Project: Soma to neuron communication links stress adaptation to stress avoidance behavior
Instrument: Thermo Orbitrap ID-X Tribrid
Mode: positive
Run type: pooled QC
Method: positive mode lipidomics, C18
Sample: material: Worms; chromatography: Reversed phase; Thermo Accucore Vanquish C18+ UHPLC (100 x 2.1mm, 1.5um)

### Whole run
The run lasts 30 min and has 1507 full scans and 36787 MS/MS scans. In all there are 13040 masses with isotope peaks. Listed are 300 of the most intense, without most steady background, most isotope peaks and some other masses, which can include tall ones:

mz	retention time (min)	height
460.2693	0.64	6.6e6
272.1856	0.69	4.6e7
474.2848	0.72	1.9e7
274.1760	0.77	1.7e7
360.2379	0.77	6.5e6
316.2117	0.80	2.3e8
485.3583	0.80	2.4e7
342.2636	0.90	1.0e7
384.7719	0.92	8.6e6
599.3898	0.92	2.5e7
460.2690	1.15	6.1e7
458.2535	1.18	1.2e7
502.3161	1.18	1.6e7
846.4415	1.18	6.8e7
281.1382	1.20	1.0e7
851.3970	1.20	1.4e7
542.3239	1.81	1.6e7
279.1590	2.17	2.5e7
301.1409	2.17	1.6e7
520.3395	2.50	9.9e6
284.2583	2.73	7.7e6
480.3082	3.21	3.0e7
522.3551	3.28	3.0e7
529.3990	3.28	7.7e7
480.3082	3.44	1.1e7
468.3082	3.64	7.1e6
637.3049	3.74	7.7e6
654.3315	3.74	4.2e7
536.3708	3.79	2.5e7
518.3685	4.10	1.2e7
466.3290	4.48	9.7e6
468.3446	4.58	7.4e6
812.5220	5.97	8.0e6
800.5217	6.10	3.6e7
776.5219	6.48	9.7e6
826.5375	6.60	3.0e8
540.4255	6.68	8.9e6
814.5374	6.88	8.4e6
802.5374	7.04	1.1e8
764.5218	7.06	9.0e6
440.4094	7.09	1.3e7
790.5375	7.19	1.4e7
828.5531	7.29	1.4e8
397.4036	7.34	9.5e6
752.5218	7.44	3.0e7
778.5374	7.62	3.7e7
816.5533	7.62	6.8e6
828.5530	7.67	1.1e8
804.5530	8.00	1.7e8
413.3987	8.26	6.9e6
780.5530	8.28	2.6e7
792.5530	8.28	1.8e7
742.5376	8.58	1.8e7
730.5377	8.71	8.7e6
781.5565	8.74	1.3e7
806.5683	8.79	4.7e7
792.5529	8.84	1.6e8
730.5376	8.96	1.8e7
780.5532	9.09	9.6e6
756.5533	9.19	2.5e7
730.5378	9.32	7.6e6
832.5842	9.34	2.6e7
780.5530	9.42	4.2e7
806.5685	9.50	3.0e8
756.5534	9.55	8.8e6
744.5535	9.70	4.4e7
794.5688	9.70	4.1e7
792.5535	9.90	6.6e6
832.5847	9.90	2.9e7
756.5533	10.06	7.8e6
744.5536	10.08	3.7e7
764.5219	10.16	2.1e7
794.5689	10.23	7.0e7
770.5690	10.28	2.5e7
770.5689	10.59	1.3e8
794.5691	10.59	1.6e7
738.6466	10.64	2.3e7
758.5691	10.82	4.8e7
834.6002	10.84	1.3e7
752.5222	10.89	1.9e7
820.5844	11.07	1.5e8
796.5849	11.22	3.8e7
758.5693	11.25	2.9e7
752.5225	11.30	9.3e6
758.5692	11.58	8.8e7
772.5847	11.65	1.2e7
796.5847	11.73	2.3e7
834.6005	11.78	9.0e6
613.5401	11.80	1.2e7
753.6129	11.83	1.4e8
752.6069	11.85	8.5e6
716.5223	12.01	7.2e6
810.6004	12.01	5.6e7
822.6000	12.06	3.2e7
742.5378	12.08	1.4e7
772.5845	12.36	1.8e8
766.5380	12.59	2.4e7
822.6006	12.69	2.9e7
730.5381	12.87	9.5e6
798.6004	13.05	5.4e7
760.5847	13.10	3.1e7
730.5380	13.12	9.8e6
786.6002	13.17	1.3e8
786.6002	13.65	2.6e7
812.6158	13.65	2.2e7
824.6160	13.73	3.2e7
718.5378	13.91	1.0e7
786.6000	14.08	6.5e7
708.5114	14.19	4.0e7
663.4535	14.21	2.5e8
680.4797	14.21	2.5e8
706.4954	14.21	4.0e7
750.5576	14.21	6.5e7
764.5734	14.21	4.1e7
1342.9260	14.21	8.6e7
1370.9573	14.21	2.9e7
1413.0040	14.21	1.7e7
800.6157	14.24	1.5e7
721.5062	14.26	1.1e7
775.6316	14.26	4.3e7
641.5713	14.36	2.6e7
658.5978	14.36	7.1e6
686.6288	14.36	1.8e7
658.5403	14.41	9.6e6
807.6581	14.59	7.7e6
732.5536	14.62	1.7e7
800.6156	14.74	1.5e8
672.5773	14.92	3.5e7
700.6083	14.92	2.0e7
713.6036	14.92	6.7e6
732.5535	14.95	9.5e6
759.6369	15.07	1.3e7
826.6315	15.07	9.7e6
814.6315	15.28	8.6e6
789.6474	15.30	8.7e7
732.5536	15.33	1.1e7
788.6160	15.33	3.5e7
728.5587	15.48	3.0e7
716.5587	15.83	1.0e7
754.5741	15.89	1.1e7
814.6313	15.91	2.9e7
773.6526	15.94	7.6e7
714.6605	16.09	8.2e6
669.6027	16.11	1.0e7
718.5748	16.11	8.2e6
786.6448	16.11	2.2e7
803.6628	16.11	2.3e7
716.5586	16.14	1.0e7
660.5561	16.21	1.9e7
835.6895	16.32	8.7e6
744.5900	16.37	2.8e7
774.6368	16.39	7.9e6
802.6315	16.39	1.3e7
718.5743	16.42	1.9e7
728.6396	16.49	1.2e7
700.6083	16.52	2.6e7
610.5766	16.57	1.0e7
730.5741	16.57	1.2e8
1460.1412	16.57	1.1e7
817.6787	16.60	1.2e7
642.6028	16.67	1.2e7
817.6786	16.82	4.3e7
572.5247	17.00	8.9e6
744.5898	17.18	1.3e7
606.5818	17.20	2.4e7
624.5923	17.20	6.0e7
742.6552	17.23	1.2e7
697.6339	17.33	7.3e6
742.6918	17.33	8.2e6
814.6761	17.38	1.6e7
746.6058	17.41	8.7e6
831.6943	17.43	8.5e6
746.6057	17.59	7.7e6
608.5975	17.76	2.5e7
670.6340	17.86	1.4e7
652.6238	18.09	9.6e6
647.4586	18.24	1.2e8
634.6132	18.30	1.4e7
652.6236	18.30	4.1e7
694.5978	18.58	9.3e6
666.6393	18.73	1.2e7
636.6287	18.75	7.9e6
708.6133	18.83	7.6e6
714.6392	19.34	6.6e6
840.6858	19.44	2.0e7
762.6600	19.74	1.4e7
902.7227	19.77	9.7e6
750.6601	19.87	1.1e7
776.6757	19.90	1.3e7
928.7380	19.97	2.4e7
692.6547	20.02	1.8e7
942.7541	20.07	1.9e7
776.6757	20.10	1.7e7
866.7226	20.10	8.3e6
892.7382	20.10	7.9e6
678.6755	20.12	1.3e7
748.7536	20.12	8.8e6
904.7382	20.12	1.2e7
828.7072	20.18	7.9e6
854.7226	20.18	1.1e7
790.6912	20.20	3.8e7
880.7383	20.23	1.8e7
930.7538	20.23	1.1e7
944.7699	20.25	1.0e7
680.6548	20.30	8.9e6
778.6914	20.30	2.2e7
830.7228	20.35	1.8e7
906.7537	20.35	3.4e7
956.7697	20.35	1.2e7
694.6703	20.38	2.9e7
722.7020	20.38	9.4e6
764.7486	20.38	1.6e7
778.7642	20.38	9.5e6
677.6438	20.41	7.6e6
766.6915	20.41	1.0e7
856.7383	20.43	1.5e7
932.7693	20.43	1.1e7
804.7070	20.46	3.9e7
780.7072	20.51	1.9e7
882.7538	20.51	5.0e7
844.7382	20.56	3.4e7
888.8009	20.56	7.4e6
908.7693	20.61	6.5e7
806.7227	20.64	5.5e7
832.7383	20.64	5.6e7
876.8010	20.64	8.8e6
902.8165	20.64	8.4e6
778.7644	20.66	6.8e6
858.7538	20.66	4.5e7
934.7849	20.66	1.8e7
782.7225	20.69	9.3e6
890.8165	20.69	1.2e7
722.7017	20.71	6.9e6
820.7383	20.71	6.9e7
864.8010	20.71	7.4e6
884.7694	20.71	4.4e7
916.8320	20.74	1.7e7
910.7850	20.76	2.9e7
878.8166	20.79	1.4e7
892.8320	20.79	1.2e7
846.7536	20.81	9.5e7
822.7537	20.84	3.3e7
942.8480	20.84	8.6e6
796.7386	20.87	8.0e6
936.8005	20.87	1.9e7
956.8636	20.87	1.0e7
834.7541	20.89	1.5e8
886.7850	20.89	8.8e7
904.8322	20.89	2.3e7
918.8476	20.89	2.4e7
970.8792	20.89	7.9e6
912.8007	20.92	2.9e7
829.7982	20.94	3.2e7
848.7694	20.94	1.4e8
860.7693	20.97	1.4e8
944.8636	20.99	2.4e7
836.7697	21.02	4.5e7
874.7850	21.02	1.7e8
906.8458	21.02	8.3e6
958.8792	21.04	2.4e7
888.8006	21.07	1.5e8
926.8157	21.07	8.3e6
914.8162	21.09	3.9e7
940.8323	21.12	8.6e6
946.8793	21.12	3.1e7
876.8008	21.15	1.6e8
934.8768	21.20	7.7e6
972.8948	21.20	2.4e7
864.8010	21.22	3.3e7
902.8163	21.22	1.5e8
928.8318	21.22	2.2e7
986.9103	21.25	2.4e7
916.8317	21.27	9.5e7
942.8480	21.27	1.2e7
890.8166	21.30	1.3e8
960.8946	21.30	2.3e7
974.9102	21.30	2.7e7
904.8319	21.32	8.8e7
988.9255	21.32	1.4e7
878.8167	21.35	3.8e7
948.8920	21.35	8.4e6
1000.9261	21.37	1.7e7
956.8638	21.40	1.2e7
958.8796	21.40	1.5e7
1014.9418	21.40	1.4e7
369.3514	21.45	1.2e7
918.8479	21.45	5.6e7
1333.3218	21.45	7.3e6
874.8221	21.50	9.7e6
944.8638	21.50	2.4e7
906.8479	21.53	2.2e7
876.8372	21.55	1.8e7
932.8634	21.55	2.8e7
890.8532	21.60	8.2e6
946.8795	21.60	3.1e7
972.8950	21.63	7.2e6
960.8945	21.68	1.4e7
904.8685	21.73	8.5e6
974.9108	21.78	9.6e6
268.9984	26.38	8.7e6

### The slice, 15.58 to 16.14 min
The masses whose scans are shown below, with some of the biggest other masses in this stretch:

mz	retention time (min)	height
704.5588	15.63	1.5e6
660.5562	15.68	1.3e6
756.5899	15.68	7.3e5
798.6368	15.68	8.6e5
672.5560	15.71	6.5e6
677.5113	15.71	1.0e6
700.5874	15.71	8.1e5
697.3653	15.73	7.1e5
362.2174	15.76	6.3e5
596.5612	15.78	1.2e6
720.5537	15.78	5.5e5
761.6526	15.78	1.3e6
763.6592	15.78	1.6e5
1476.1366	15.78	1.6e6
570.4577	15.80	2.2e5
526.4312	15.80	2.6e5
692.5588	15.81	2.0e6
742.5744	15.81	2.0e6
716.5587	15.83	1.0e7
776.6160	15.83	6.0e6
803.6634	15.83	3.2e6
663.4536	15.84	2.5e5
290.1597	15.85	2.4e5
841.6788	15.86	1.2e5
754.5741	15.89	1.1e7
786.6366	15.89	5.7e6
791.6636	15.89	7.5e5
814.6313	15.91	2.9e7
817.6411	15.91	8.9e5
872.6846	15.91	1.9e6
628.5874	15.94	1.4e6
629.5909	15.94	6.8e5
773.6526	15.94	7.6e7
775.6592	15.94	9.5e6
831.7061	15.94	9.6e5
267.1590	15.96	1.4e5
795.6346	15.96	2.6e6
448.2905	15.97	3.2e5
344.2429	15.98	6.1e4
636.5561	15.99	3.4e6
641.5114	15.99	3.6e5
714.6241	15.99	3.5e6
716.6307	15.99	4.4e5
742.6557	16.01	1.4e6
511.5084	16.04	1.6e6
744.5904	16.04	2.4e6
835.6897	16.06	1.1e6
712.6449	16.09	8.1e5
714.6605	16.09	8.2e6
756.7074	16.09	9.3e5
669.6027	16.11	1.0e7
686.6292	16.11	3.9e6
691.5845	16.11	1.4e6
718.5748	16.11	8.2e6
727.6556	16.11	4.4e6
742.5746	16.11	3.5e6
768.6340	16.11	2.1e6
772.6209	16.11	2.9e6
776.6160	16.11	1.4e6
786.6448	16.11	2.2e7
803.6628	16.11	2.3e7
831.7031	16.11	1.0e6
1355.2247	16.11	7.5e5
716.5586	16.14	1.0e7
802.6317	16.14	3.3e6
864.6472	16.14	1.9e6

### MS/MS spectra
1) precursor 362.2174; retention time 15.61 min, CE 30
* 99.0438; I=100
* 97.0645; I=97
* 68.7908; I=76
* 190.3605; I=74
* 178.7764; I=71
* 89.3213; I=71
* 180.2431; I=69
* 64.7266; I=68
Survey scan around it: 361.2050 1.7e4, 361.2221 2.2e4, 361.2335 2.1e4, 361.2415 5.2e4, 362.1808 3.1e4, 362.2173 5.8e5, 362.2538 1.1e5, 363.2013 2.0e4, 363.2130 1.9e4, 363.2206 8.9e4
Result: Ion formula C17H32NO7+; adduct and structure open. A better scan would help confirm this. Much of the strong signal is not assigned to this ion.

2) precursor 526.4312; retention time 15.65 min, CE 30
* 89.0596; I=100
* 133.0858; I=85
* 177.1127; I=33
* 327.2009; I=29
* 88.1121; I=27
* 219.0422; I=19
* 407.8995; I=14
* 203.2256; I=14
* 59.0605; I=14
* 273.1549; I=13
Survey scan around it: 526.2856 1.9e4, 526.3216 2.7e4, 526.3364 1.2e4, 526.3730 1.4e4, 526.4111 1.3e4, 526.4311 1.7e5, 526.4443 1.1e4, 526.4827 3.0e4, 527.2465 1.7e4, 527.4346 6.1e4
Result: Ion formula C27H60NO8+; adduct and structure open. (p = 0.94).
Peak assignments: 327.2009 = C14H31O8+

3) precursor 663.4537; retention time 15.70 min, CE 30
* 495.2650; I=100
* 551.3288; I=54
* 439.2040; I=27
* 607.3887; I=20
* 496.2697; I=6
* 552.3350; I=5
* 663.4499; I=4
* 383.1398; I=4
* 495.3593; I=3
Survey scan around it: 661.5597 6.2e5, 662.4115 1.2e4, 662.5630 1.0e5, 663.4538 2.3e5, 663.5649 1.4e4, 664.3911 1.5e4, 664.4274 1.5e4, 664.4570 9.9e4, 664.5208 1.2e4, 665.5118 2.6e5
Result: Tris(2,4-di-tert-butylphenyl)phosphate, C42H63O4P, [M+H]+, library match (level 2). SMILES CC(C)(C)c1ccc(OP(=O)(Oc2ccc(C(C)(C)C)cc2C(C)(C)C)Oc2ccc(C(C)(C)C)cc2C(C)(C)C)c(C(C)(C)C)c1.
Peak assignments: 663.4499 = precursor; 607.3887 = C38H56O4P+ (C4H8 lost); 551.3288 = C34H48O4P+; 495.2650 = C30H40O4P+; 383.1398 = C22H24O4P+

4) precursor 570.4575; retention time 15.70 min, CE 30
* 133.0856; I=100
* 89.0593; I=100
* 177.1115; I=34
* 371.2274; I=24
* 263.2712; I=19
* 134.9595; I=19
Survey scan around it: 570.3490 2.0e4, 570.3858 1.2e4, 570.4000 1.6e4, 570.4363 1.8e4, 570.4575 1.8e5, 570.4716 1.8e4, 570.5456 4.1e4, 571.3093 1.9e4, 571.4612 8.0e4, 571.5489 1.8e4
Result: Ion C29H64NO9+, likely [M+NH4]+ of C29H60O9; structure open. (p = 0.94). Class: Organooxygen compounds.
Candidates for C29H60O9 [M+NH4]+, with the chance of each: CCCCCCCCCCCC(C)OCCOCCOCCOCCOCCOCCOCCOCCO 0.26; CCCCCCCCCCCCCOCCOCCOCCOCCOCCOCCOCCOCCO 0.14; CCCCCCCCCCC(CC)OCCOCCOCCOCCOCCOCCOCCOCCO (in silico) 0.04; CCCCCCC(CCCCCC)OCCOCCOCCOCCOCCOCCOCCOCCO (in silico) 0.03; none of these 0.53
Peak assignments: 371.2274 = C16H35O9+; 177.1115 = C8H17O4+; 133.0856 = C6H13O3+; 89.0593 = C4H9O2+

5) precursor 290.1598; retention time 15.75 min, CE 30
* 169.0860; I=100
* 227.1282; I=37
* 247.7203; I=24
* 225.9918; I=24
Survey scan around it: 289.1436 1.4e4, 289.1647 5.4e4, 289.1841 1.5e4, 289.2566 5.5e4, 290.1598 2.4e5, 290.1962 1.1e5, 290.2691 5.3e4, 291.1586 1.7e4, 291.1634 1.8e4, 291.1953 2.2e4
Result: Ion formula C13H24NO6+; adduct and structure open. (p = 0.90).
Candidates for C13H23NO6 [M+H]+, with the chance of each: diethyl 2-[(2S)-4-methyl-1-nitropentan-2-yl]propanedioate, CCOC(=O)C(C(=O)OCC)C(CC(C)C)C[N+](=O)[O-] 0.18; none of these 0.82
Peak assignments: 227.1282 = C12H19O4+ (CH5NO2 lost); 169.0860 = C9H13O3+

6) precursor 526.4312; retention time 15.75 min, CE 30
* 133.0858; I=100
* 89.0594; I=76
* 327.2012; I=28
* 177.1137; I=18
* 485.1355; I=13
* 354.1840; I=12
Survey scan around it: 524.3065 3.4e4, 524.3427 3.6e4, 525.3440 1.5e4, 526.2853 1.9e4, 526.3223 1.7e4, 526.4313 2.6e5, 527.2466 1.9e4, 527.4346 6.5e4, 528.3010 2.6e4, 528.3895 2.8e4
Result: Ion C27H60NO8+, likely [M+NH4]+ of C27H56O8; structure open. (p = 0.97). Class: Organooxygen compounds.
Candidates for C27H56O8 [M+NH4]+, with the chance of each: CCCCCCCCCCCCCOCCOCCOCCOCCOCCOCCOCCO 0.19; CCCCCCCCCCCC(C)OCCOCCOCCOCCOCCOCCOCCO (in silico) 0.10; none of these 0.71
Peak assignments: 327.2012 = C14H31O8+

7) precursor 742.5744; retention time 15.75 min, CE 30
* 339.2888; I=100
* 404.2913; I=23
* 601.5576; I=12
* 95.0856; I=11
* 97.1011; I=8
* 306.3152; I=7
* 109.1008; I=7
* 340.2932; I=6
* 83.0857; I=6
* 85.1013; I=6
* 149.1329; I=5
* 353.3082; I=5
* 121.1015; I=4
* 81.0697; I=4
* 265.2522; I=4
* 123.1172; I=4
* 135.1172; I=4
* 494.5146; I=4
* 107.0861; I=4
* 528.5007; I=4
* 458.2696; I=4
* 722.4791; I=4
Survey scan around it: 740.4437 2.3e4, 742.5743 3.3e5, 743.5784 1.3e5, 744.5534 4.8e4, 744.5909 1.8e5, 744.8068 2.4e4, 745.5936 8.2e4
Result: Ion formula probably C42H81NO7P+.
Peak assignments: 404.2913 = C21H43NO4P+; 339.2888 = C21H39O3+; 306.3152 = C21H40N+; 265.2522 = C18H33O+; 149.1329 = C11H17+; 135.1172 = C10H15+; 123.1172 = C9H15+; 121.1015 = C9H13+; 109.1008 = C8H13+; 97.1011 = C7H13+; 95.0856 = C7H11+; 85.1013 = C6H13+; 83.0857 = C6H11+; 81.0697 = C6H9+

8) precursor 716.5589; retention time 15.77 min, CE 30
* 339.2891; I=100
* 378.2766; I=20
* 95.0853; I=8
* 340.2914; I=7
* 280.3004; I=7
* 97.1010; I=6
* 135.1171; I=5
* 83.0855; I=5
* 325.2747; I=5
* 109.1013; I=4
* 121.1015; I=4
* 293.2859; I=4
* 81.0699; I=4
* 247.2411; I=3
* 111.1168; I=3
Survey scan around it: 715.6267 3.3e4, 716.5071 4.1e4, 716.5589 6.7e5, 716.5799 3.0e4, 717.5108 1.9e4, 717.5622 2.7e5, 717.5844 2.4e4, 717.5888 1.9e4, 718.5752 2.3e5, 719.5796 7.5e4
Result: Ion formula C40H79NO7P+; adduct and structure open. (p = 1.00). Class: Glycerophospholipids.
Peak assignments: 378.2766 = C19H41NO4P+; 339.2891 = C21H39O3+; 135.1171 = C10H15+; 121.1015 = C9H13+; 109.1013 = C8H13+; 97.1010 = C7H13+; 95.0853 = C7H11+; 83.0855 = C6H11+

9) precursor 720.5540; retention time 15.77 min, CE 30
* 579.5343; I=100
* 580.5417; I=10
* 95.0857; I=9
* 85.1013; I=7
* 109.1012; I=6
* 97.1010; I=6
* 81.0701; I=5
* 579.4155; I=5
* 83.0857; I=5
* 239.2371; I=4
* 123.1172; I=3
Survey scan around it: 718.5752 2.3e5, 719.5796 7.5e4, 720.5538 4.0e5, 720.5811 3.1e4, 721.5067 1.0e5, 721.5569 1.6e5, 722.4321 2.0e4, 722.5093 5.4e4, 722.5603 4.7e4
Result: PE 34:0, C39H78NO8P, [M+H]+; phosphatidylethanolamine by its class-specific fragments. Sum composition; the individual chains are not resolved.
Peak assignments: 579.5343 = C37H71O4+; 239.2371 = C16H31O+; 109.1012 = C8H13+; 97.1010 = C7H13+; 95.0857 = C7H11+; 85.1013 = C6H13+; 83.0857 = C6H11+; 81.0701 = C6H9+

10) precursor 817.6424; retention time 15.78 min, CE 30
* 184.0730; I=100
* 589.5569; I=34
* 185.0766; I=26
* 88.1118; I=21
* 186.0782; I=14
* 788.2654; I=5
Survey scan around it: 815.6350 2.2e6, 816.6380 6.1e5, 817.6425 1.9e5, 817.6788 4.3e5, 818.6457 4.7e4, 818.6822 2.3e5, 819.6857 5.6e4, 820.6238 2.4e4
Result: Ion formula C45H90N2O8P+; adduct and structure open. This ion alone may not settle the call. (p = 0.96).
Peak assignments: 184.0730 = C5H15NO4P+; 88.1118 = C5H14N+

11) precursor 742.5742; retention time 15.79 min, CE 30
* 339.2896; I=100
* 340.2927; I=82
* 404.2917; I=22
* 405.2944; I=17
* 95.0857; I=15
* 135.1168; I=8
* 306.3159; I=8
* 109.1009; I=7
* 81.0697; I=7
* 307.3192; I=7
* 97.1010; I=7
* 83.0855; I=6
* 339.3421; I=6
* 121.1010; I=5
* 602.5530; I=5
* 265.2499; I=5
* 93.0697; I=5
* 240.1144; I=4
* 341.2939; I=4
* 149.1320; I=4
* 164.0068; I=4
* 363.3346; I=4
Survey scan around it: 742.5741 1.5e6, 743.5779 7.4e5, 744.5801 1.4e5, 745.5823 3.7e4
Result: Ion formula probably C42H81NO7P+.
Peak assignments: 404.2917 = C21H43NO4P+; 339.2896 = C21H39O3+; 306.3159 = C21H40N+; 149.1320 = C11H17+; 135.1168 = C10H15+; 121.1010 = C9H13+; 109.1009 = C8H13+; 97.1010 = C7H13+; 95.0857 = C7H11+; 93.0697 = C7H9+; 83.0855 = C6H11+; 81.0697 = C6H9+

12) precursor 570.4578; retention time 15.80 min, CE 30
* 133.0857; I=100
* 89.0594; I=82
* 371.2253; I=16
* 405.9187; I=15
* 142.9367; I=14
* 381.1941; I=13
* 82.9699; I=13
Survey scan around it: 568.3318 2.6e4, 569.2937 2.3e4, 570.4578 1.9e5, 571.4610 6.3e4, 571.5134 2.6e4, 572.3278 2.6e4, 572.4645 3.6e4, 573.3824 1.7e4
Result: Ion C29H64NO9+, likely [M+NH4]+ of C29H60O9; structure open. (p = 0.92).
Candidates for C29H60O9 [M+NH4]+, with the chance of each: CCCCCCCCCCCC(C)OCCOCCOCCOCCOCCOCCOCCOCCO 0.26; CCCCCCCCCCCCCOCCOCCOCCOCCOCCOCCOCCOCCO 0.14; CCCCCCCCCCC(CC)OCCOCCOCCOCCOCCOCCOCCOCCO (in silico) 0.04; CCCCCCC(CCCCCC)OCCOCCOCCOCCOCCOCCOCCOCCO (in silico) 0.03; none of these 0.53
Peak assignments: 133.0857 = C6H13O3+; 89.0594 = C4H9O2+

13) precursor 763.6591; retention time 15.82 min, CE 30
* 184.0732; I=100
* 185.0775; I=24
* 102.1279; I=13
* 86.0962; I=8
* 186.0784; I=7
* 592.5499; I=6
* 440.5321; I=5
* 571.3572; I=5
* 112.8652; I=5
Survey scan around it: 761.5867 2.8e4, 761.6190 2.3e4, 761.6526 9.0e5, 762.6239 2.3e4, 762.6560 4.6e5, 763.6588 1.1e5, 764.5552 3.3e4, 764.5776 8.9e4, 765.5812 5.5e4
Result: A weak lead: SM 38:0;O2, C43H89N2O6P, [M+H]+. What was isolated is the M+2 isotope of that ion. (p = 0.64)

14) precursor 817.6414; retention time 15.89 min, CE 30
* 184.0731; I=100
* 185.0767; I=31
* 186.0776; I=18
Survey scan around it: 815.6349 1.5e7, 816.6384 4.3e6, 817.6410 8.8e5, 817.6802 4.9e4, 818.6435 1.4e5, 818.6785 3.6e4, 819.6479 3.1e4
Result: Ion formula probably C45H90N2O8P+. This ion alone may not settle the call. (p = 0.61).
Peak assignments: 184.0731 = C5H15NO4P+

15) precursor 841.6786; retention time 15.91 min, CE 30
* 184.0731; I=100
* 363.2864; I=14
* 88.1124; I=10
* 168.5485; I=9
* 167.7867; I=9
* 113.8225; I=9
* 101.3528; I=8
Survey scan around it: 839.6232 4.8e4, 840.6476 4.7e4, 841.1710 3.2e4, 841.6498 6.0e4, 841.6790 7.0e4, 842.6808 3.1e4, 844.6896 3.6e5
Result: Likely the lipid PC O-40:4 (C48H90NO7P, [M+NH4]+). (p = 0.72) The spectrum may be mixed.
Peak assignments: 184.0731 = C5H15NO4P+; 88.1124 = C5H14N+

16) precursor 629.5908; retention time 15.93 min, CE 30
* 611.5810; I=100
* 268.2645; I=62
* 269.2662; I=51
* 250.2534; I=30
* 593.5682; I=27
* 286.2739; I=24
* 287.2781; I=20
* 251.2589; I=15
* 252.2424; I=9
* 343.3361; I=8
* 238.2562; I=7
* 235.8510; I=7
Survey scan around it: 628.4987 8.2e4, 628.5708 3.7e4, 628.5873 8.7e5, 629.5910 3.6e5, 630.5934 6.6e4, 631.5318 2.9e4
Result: Ion formula probably C38H78NO5+. What was isolated is the M+1 isotope of that ion.

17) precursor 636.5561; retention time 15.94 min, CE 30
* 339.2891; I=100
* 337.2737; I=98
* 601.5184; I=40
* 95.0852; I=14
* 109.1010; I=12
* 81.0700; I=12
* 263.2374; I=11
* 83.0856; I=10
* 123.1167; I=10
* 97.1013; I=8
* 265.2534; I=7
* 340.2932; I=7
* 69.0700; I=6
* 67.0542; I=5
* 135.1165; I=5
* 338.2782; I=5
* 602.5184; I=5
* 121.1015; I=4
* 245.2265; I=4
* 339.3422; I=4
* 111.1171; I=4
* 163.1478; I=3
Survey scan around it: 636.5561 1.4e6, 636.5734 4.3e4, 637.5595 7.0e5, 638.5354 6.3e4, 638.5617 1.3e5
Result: DG 18:1_18:2, C39H70O5, [M+NH4]+; diacylglycerol by its class-specific fragments. Chain lengths come from the fragments; sn-positions and double-bond positions are open.
Peak assignments: 601.5184 = C39H69O4+ (H2O + NH3 lost); 339.2891 = C21H39O3+; 337.2737 = C21H37O3+; 263.2374 = C18H31O+; 245.2265 = C18H29+; 135.1165 = C10H15+; 123.1167 = C9H15+; 121.1015 = C9H13+; 109.1010 = C8H13+; 97.1013 = C7H13+; 95.0852 = C7H11+; 83.0856 = C6H11+; 81.0700 = C6H9+; 69.0700 = C5H9+; 67.0542 = C5H7+

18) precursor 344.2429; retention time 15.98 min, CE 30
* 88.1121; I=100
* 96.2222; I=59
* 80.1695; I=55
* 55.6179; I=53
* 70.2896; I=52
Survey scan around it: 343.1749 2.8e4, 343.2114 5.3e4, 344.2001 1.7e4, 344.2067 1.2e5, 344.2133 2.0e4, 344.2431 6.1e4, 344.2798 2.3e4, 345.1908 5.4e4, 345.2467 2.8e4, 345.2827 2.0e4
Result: Ion formula probably C18H34NO5+. A better scan would help confirm this. Much of the strong signal is not assigned to this ion. The spectrum may be mixed.

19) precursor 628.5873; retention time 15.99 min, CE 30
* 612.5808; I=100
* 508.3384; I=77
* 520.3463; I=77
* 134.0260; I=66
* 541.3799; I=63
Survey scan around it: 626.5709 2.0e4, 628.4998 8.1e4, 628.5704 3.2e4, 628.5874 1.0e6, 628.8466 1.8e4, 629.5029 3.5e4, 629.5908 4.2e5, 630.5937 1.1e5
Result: Ion formula probably C38H78NO5+. A better scan would help confirm this. Much of the strong signal is not assigned to this ion.

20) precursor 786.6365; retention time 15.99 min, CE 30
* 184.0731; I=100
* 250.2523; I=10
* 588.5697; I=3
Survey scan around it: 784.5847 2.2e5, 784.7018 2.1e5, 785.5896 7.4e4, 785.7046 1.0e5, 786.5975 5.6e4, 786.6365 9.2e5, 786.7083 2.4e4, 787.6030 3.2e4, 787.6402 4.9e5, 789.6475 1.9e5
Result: Ion formula probably C45H89NO7P+. (p = 0.89).
Peak assignments: 250.2523 = C17H32N+; 184.0731 = C5H15NO4P+

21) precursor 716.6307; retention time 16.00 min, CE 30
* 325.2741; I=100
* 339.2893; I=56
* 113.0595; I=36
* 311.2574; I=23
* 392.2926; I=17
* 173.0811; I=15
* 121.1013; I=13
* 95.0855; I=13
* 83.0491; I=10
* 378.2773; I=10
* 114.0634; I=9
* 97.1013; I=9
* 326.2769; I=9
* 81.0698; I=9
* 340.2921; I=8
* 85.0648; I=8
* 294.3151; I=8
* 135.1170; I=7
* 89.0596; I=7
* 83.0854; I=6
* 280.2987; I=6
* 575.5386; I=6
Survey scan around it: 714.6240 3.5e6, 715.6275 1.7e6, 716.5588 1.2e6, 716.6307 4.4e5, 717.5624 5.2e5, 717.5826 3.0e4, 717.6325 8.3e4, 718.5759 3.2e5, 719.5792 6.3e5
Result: Ion formula probably C42H84NO7+. What was isolated is the M+2 isotope of that ion. (p = 0.59) The spectrum may be mixed.

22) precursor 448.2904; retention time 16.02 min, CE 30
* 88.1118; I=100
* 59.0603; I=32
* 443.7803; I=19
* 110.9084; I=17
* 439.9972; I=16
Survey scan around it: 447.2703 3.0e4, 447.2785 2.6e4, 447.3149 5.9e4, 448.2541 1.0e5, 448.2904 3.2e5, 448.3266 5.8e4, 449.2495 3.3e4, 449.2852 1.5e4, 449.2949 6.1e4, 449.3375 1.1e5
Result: By mass alone: 88.1118 C5H14N+, 59.0603 C2H7N2+. Formula: undetermined. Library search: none.

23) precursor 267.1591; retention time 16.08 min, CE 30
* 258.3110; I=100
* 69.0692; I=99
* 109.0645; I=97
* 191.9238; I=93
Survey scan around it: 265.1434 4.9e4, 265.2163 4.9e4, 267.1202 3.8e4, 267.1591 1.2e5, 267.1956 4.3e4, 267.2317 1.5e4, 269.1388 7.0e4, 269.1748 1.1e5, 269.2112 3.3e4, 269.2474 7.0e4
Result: Ion formula probably C15H23O4+. (p = 0.89).
Candidates for C15H22O4 [M+H]+, with the chance of each: Zinniol, COc1c(C)c(OCC=C(C)C)cc(CO)c1CO 0.26; ethyl 2-[1-(3-methylbut-2-enyl)-2,6-dioxocyclohexyl]acetate, CCOC(=O)CC1(CC=C(C)C)C(=O)CCCC1=O 0.03; none of these 0.71
Peak assignments: 109.0645 = C7H9O+; 69.0692 = C5H9+

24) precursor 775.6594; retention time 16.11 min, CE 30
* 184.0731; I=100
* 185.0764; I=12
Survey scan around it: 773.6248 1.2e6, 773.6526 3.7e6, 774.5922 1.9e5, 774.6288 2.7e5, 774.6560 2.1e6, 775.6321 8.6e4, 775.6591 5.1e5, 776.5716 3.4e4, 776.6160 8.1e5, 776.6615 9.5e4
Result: Likely the lipid SM 39:1;O2 (C44H89N2O6P, [M+H]+). What was isolated is the M+2 isotope of that ion. (p = 0.74)

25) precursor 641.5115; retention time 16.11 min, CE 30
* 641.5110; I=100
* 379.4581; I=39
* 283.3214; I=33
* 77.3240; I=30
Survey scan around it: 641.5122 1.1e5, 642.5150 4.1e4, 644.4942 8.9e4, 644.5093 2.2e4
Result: Comes out with scan 17, and together they fit one molecule, C39H70O5, as [M+NH4]+ there and [M+Na]+ here. The ion is then C39H70NaO5+.

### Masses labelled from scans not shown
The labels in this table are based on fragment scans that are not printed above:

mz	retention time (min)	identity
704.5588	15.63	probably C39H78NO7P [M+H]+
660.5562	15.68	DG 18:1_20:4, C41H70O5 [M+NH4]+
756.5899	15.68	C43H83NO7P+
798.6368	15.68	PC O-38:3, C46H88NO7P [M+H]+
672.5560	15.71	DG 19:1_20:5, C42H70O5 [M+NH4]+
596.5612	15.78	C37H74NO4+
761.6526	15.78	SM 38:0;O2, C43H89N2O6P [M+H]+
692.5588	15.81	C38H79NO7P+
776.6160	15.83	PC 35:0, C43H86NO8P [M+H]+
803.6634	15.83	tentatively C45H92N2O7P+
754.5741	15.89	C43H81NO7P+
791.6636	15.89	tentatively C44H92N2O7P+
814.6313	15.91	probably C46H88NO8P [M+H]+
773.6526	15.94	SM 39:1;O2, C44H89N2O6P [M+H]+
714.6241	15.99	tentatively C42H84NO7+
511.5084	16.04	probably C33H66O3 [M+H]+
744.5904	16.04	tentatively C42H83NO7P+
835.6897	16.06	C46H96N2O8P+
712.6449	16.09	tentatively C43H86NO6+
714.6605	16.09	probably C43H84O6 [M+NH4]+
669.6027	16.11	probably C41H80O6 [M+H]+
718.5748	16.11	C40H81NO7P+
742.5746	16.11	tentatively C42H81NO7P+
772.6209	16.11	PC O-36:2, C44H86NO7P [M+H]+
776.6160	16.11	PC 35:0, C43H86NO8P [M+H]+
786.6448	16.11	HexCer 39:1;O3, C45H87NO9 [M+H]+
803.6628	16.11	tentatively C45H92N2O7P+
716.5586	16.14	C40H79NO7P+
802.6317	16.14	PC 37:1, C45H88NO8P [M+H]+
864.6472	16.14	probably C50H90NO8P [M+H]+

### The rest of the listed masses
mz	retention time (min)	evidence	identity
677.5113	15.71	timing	probably [M+Na]+ of the molecule that gives 672.5560 (DG 19:1_20:5)
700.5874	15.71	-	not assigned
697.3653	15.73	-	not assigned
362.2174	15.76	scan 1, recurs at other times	probably C17H32NO7+ (the spectrum may be mixed) (perhaps background, or a peak's tail)
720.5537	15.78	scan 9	PE 34:0, C39H78NO8P [M+H]+
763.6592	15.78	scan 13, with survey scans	probably an isotope peak of 761.6526
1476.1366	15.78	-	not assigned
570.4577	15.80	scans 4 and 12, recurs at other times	probably C29H60O9 [M+NH4]+ (perhaps background, or a peak's tail)
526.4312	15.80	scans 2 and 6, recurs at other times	probably C27H56O8 [M+NH4]+ (perhaps background, or a peak's tail)
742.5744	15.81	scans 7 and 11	tentatively C42H81NO7P+
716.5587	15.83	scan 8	C40H79NO7P+
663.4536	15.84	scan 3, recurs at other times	putatively Tris(2,4-di-tert-butylphenyl)phosphate, C42H63O4P [M+H]+, usually a lab contaminant (perhaps background, or a peak's tail)
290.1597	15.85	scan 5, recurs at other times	C13H24NO6+ (perhaps background, or a peak's tail)
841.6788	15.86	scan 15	likely PC O-40:4, C48H90NO7P [M+NH4]+ (the spectrum may be mixed)
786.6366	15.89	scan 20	tentatively C45H89NO7P+
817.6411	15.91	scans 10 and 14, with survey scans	probably an isotope peak of 814.6313, and not the ion that its scan alone suggests
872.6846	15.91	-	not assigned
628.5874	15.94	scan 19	tentatively C38H78NO5+ (the spectrum may be mixed)
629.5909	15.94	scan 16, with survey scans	probably an isotope peak of 628.5874
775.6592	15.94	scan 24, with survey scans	probably an isotope peak of 773.6526
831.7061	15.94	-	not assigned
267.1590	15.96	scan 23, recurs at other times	tentatively C15H23O4+ (perhaps background, or a peak's tail)
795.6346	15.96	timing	probably [M+Na]+ of the molecule that gives 773.6526 (SM 39:1;O2)
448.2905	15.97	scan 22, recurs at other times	not assigned (perhaps background, or a peak's tail)
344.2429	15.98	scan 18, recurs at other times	tentatively C18H34NO5+ (the spectrum may be mixed) (perhaps background, or a peak's tail)
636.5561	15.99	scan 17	DG 18:1_18:2, C39H70O5 [M+NH4]+
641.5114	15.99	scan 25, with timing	probably [M+Na]+ of the molecule that gives 636.5561 (DG 18:1_18:2)
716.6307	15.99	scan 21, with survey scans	probably an isotope peak of 714.6241
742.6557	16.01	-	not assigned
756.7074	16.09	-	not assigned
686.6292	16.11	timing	probably [M+NH4]+ of the molecule that gives 669.6027 (C41H80O6)
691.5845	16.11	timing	probably [M+Na]+ of the molecule that gives 669.6027 (C41H80O6)
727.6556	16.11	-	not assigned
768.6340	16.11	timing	probably [M+H-H2O]+ of the molecule that gives 786.6448 (HexCer 39:1;O3)
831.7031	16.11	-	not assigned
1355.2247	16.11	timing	probably [2M+NH4]+ of the molecule that gives 669.6027 (C41H80O6)

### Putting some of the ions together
- At 15.71 min, 2 masses probably come from one molecule, DG 19:1_20:5 (C42H70O5): 672.5560 [M+NH4]+ and 677.5113 [M+Na]+.
- At 15.94 min, 2 masses probably come from one molecule, SM 39:1;O2 (C44H89N2O6P): 773.6526 [M+H]+ and 795.6346 [M+Na]+.
- At 15.99 min, 2 masses probably come from one molecule, DG 18:1_18:2 (C39H70O5): 636.5561 [M+NH4]+ and 641.5114 [M+Na]+.
- At 16.11 min, 2 masses probably come from one molecule, HexCer 39:1;O3 (C45H87NO9): 786.6448 [M+H]+ and 768.6340 [M+H-H2O]+.
- At 16.11 min, 4 masses probably come from one molecule, C41H80O6: 669.6027 [M+H]+, 691.5845 [M+Na]+, 686.6292 [M+NH4]+ and 1355.2247 [2M+NH4]+.